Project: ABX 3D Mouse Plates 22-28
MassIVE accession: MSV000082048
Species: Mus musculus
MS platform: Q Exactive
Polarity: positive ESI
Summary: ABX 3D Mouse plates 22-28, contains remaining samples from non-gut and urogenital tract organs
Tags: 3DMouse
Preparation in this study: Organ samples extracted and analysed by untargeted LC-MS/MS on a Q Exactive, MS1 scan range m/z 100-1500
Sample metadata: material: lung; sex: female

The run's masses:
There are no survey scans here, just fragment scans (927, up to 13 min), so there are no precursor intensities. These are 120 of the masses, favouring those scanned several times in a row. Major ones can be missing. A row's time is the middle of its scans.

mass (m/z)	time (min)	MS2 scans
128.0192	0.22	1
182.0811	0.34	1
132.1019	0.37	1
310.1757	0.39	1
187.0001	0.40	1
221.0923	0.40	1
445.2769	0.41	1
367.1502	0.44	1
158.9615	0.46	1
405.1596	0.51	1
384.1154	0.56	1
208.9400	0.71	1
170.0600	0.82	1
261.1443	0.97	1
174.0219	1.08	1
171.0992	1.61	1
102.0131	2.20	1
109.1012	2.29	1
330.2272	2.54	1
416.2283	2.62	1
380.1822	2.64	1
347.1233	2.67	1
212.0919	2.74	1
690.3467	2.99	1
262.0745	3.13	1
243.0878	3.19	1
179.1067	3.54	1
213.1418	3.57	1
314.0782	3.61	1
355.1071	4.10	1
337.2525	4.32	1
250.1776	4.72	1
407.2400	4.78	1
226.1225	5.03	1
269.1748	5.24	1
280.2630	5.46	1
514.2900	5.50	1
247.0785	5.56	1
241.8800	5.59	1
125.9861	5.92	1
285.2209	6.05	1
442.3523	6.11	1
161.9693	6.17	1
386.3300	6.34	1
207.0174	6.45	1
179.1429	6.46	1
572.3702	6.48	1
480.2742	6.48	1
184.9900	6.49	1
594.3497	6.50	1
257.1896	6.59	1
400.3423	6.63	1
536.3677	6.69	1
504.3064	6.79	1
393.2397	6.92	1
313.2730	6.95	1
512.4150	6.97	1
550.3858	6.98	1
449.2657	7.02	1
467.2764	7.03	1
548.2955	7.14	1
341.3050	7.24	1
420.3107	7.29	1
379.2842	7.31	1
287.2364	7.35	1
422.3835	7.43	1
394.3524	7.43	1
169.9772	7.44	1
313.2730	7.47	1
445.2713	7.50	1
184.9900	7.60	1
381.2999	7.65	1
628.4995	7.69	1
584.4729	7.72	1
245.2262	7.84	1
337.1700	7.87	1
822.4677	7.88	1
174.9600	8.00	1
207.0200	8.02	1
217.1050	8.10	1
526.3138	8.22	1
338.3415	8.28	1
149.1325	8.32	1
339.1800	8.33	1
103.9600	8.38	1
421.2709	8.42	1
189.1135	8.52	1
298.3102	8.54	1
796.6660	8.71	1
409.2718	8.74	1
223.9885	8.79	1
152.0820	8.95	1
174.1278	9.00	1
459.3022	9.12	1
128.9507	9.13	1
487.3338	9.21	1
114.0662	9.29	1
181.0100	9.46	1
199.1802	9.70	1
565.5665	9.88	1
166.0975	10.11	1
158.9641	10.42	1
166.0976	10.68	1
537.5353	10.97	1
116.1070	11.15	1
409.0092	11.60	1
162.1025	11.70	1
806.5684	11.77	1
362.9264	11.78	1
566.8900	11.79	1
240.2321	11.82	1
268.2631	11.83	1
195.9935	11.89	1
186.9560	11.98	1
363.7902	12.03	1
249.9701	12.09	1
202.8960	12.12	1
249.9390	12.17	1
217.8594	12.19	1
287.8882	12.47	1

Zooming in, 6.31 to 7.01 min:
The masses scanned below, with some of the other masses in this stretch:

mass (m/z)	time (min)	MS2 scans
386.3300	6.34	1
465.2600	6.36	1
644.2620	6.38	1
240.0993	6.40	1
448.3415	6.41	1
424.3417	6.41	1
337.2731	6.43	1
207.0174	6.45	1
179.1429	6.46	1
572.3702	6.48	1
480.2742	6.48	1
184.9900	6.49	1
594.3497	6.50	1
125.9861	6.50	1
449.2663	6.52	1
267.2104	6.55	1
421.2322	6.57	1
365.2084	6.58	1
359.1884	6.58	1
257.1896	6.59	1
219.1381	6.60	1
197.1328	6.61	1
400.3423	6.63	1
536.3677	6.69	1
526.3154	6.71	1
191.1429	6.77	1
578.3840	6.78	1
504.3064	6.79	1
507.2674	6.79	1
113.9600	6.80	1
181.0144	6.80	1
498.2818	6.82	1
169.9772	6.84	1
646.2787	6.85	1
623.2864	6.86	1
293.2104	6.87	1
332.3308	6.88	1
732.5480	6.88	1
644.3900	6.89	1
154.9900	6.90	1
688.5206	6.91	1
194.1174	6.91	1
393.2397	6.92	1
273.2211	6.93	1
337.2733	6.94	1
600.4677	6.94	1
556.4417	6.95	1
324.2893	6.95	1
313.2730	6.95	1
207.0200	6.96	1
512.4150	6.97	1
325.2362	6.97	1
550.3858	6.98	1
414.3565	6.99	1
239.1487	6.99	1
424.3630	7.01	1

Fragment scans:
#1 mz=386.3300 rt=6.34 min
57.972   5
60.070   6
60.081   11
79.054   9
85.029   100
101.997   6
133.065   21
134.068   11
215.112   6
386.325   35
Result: Low-mass fragments fit 85.029 C4H5O2+, 79.054 C6H7+, 60.081 C3H10N+. Often a marker: 85.029 (the acylcarnitine marker); isomers are possible.

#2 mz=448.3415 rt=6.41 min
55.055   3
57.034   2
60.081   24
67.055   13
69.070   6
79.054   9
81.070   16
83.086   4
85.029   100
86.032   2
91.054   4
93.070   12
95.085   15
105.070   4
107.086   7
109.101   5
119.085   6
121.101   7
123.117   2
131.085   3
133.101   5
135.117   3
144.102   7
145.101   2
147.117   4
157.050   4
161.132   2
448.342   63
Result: Composition C27H46NO4+; not identified further. Confidence 1.00.
Annotated peaks:
60.081 = C3H10N+
67.055 = C5H7+
69.070 = C5H9+
79.054 = C6H7+
81.070 = C6H9+
85.029 = C4H5O2+
91.054 = C7H7+
93.070 = C7H9+
95.085 = C7H11+
107.086 = C8H11+
109.101 = C8H13+
119.085 = C9H11+
121.101 = C9H13+
133.101 = C10H13+
144.102 = C7H14NO2+
147.117 = C11H15+
448.342 = C27H46NO4+ precursor

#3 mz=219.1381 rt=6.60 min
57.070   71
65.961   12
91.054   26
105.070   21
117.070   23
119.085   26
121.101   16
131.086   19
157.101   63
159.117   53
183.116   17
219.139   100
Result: Composition C14H19O2+; not identified further. Confidence 0.99.
Annotated peaks:
57.070 = C4H9+ (loss of C10H10O2)
91.054 = C7H7+ (loss of C7H12O2)
105.070 = C8H9+ (loss of C6H10O2)
117.070 = C9H9+ (loss of C5H10O2)
119.085 = C9H11+ (loss of C5H8O2)
121.101 = C9H13+ (loss of C5H6O2)
131.086 = C10H11+ (loss of C4H8O2)
157.101 = C12H13+ (loss of C2H6O2)
159.117 = C12H15+ (loss of C2H4O2)
183.116 = C14H15+ (loss of 2 H2O)
219.139 = C14H19O2+ precursor

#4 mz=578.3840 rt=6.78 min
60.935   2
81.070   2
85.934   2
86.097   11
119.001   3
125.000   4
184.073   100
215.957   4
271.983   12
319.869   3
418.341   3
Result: C29H57NO8P+; most likely C29H56NO8P as [M+H]+. No structure assigned. Confidence 0.81.
Annotated peaks:
86.097 = C5H12N+
184.073 = C5H15NO4P+

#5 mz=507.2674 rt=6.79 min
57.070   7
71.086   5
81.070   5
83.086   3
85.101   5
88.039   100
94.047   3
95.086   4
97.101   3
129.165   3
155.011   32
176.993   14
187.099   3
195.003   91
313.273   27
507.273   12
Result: Tentative composition C22H45NaO9P+. Confidence 0.62.
Annotated peaks:
57.070 = C4H9+
71.086 = C5H11+
81.070 = C6H9+
85.101 = C6H13+
176.993 = C3H7NaO5P+
195.003 = C3H9NaO6P+
313.273 = C19H37O3+ (loss of C3H8NaO6P)
507.273 = C22H45NaO9P+ precursor

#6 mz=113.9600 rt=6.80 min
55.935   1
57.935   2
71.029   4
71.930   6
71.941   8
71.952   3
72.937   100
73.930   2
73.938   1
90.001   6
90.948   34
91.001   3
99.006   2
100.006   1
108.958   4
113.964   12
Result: Likely inorganic or metal-containing ion. Confidence 0.80.

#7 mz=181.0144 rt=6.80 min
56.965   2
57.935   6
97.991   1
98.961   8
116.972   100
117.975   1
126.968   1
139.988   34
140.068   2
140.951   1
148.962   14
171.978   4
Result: Likely inorganic or metal-containing ion. Confidence 0.80.

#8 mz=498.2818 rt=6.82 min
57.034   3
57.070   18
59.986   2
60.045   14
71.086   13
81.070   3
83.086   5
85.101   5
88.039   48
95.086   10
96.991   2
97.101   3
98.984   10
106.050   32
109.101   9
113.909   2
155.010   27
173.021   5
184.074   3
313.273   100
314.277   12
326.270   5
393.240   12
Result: Tentatively the lipid LPS 16:0 (C22H44NO9P, [M+H]+). Confidence 0.61.
Annotated peaks:
57.070 = C4H9+
60.045 = C2H6NO+
71.086 = C5H11+
83.086 = C6H11+
85.101 = C6H13+
88.039 = C3H6NO2+
95.086 = C7H11+
98.984 = H4O4P+
106.050 = C3H8NO3+
109.101 = C8H13+
155.010 = C3H8O5P+
173.021 = C3H10O6P+
313.273 = C19H37O3+ (loss of C3H8NO6P)
326.270 = C19H36NO3+ (loss of C3H9O6P)
393.240 = C19H38O6P+ (loss of C3H7NO3)

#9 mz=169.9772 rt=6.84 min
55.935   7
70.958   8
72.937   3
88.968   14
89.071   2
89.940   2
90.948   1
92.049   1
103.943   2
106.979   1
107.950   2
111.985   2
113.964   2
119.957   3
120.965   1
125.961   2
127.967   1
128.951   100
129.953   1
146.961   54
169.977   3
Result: Likely inorganic or metal-containing ion. Confidence 0.80.

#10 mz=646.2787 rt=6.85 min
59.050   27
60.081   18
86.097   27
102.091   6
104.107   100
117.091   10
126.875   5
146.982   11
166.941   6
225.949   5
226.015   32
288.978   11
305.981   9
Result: Low-mass fragments fit 117.091 C6H13O2+, 104.107 C5H14NO+, 86.097 C5H12N+, 60.081 C3H10N+, 59.050 C3H7O+. Often a marker: 104.107 (choline), 86.097 (leucine or isoleucine immonium); isomers are possible.

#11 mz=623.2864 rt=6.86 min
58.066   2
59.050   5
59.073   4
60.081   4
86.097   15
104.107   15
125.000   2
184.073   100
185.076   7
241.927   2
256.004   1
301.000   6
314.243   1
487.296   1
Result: Low-mass fragments fit 104.107 C5H14NO+, 86.097 C5H12N+.

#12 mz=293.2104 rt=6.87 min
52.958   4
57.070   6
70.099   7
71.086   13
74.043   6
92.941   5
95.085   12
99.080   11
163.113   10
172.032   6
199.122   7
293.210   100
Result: Tentative composition C18H29O3+. Confidence 0.75.
Annotated peaks:
57.070 = C4H9+
71.086 = C5H11+
95.085 = C7H11+ (loss of C11H18O3)
99.080 = C6H11O+ (loss of C12H18O2)
163.113 = C11H15O+ (loss of C7H14O2)
293.210 = C18H29O3+ precursor
Structure candidates for C18H28O3 [M+H]+, most likely first:
16% (4-hydroxyphenyl) dodecanoate, CCCCCCCCCCCC(=O)Oc1ccc(O)cc1
84% not listed

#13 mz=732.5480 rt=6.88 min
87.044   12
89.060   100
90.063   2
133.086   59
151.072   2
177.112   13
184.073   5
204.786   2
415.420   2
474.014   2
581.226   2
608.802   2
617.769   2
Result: [M+NH4]+ of C36H74O13; a weak lead is CCCCCCCCCCCCOCCOCCOCCOCCOCCOCCOCCOCCOCCOCCOCCOCCO or something close to it. Confidence 0.59.
Annotated peaks:
87.044 = C4H7O2+
89.060 = C4H9O2+
133.086 = C6H13O3+
177.112 = C8H17O4+

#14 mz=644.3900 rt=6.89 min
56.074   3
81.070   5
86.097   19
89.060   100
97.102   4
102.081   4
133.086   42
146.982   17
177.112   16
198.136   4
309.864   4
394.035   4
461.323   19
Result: Composition C31H60NNaO9P+; not identified further. Confidence 0.96. Class: Glycerophospholipids. A better scan would help confirm this.
Annotated peaks:
81.070 = C6H9+
86.097 = C5H12N+
146.982 = C2H5NaO4P+
461.323 = C26H46NaO5+ (loss of C5H14NO4P)

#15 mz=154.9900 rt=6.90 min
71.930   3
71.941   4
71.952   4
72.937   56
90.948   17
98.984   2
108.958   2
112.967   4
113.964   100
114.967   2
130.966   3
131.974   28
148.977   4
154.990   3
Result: Likely inorganic or metal-containing ion. Confidence 0.80.

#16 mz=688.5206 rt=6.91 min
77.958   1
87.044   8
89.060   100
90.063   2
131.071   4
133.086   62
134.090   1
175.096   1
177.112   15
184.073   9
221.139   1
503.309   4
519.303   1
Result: C34H74NO12+; most likely C34H70O12 as [M+NH4]+. No structure assigned. Confidence 0.88.
Annotated peaks:
87.044 = C4H7O2+
89.060 = C4H9O2+
133.086 = C6H13O3+
177.112 = C8H17O4+
Structure candidates for C34H70O12 [M+NH4]+, most likely first:
36% CCCCCCCCCCCCOCCOCCOCCOCCOCCOCCOCCOCCOCCOCCOCCO
4% CCCCCCCCCCC(C)OCCOCCOCCOCCOCCOCCOCCOCCOCCOCCOCCO (in silico)
60% not listed

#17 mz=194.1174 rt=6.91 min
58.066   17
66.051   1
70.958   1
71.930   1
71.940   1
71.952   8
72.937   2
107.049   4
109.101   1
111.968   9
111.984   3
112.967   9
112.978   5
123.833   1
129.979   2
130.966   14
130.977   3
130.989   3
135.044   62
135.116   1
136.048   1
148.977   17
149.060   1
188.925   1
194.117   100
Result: Tentatively (4-carboxyphenyl)methyl-trimethylazanium, C[N+](C)(C)Cc1ccc(C(=O)O)cc1 (C11H16NO2, [M]+). Confidence 0.53.
Annotated peaks:
58.066 = C3H8N+ (loss of C8H8O2)
107.049 = C7H7O+ (loss of C4H9NO)
135.044 = C8H7O2+ (loss of C3H9N)
194.117 = C11H16NO2+ precursor
Structure candidates for C11H16NO2 [M]+, most likely first:
53% (4-carboxyphenyl)methyl-trimethylazanium, C[N+](C)(C)Cc1ccc(C(=O)O)cc1
47% not listed

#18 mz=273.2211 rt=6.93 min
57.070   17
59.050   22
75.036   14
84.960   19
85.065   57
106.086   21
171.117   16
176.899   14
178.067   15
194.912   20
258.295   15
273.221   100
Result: Tentative composition C19H29O+.

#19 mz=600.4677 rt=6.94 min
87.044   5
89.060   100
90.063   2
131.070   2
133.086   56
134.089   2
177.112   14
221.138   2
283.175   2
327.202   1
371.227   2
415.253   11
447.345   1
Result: Likely Polidocanol, CCCCCCCCCCCCOCCOCCOCCOCCOCCOCCOCCOCCOCCO or a close isomer (C30H62O10, [M+NH4]+). Confidence 0.86.
Annotated peaks:
87.044 = C4H7O2+
89.060 = C4H9O2+
133.086 = C6H13O3+
177.112 = C8H17O4+
415.253 = C18H39O10+ (loss of C12H27N)

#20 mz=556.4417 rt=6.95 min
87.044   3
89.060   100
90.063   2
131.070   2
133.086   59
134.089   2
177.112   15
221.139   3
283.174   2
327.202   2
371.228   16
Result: Likely Octaethylene glycol monododecyl ether, CCCCCCCCCCCCOCCOCCOCCOCCOCCOCCOCCOCCO or a close isomer (C28H58O9, [M+NH4]+). Confidence 0.74. Class: Organooxygen compounds.
Annotated peaks:
89.060 = C4H9O2+
133.086 = C6H13O3+
177.112 = C8H17O4+
371.228 = C16H35O9+ (loss of C12H27N)

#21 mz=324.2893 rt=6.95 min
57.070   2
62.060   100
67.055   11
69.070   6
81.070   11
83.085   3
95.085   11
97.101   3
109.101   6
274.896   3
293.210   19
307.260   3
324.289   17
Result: Tentatively the lipid NAE 18:2 (C20H37NO2, [M+H]+). Confidence 0.56.
Annotated peaks:
62.060 = C2H8NO+
67.055 = C5H7+
69.070 = C5H9+
81.070 = C6H9+
95.085 = C7H11+
109.101 = C8H13+
324.289 = C20H38NO2+ precursor

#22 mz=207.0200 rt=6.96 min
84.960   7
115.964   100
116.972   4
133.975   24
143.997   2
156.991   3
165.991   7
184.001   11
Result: Likely inorganic or metal-containing ion. A better scan would help confirm this. Confidence 0.78.

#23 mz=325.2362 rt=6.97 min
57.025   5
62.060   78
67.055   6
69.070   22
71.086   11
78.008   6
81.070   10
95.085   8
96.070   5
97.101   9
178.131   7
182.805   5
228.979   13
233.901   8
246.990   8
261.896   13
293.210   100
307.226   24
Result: C19H33O4+; most likely C19H32O4 as [M+H]+. No structure assigned. A better scan would help confirm this. Confidence 0.88.
Annotated peaks:
67.055 = C5H7+
69.070 = C5H9+
71.086 = C5H11+
81.070 = C6H9+
95.085 = C7H11+
97.101 = C7H13+
293.210 = C18H29O3+ (loss of CH4O)
307.226 = C19H31O3+ (loss of H2O)

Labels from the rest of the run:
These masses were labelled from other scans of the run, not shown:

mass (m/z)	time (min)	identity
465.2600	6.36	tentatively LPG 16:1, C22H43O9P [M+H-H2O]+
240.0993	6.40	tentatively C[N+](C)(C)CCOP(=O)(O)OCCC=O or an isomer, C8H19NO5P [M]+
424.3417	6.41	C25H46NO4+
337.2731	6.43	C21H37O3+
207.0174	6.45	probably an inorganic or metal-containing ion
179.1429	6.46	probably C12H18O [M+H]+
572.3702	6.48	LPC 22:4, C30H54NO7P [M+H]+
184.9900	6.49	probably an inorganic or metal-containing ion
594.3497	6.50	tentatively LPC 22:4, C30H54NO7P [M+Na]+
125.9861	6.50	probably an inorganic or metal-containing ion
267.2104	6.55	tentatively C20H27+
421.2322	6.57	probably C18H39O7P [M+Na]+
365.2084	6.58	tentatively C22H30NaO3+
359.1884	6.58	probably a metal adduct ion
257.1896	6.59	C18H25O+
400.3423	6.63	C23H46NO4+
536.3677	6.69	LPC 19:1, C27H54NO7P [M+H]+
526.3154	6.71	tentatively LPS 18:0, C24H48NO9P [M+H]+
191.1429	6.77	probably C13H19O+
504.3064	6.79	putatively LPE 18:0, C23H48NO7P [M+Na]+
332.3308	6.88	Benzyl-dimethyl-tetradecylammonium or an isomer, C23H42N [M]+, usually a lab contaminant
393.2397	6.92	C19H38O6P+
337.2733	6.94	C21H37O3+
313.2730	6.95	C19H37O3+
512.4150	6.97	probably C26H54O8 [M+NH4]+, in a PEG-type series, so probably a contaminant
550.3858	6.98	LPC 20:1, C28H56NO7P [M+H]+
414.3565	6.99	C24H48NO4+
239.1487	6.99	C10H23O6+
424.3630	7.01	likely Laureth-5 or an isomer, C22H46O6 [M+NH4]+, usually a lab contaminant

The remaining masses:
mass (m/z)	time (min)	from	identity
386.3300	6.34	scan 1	unassigned
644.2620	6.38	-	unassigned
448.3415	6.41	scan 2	C27H46NO4+
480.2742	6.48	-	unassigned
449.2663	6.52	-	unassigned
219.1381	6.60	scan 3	C14H19O2+
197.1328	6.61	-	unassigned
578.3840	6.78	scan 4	probably C29H56NO8P [M+H]+
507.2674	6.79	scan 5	tentatively C22H45NaO9P+
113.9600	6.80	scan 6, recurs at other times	probably an inorganic or metal-containing ion (perhaps background, or a peak's tail)
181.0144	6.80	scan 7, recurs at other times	probably an inorganic or metal-containing ion (perhaps background, or a peak's tail)
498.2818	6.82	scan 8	tentatively LPS 16:0, C22H44NO9P [M+H]+
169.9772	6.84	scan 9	probably an inorganic or metal-containing ion
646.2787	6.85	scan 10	unassigned
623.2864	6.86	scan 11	unassigned
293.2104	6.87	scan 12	tentatively C18H29O3+
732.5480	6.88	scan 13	tentatively CCCCCCCCCCCCOCCOCCOCCOCCOCCOCCOCCOCCOCCOCCOCCOCCO or an isomer, C36H74O13 [M+NH4]+, usually a lab contaminant
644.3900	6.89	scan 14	probably C31H60NNaO9P+
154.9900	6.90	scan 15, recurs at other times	probably an inorganic or metal-containing ion (perhaps background, or a peak's tail)
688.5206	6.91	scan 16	probably C34H70O12 [M+NH4]+, in a PEG-type series, so probably a contaminant
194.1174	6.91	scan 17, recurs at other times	tentatively (4-carboxyphenyl)methyl-trimethylazanium, C11H16NO2 [M]+, usually a lab contaminant (perhaps background, or a peak's tail)
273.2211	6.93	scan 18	tentatively C19H29O+
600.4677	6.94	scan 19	likely Polidocanol or an isomer, C30H62O10 [M+NH4]+, usually a lab contaminant
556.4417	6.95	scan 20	likely Octaethylene glycol monododecyl ether or an isomer, C28H58O9 [M+NH4]+, usually a lab contaminant
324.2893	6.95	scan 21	tentatively NAE 18:2, C20H37NO2 [M+H]+
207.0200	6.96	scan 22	probably an inorganic or metal-containing ion
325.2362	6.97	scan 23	probably C19H32O4 [M+H]+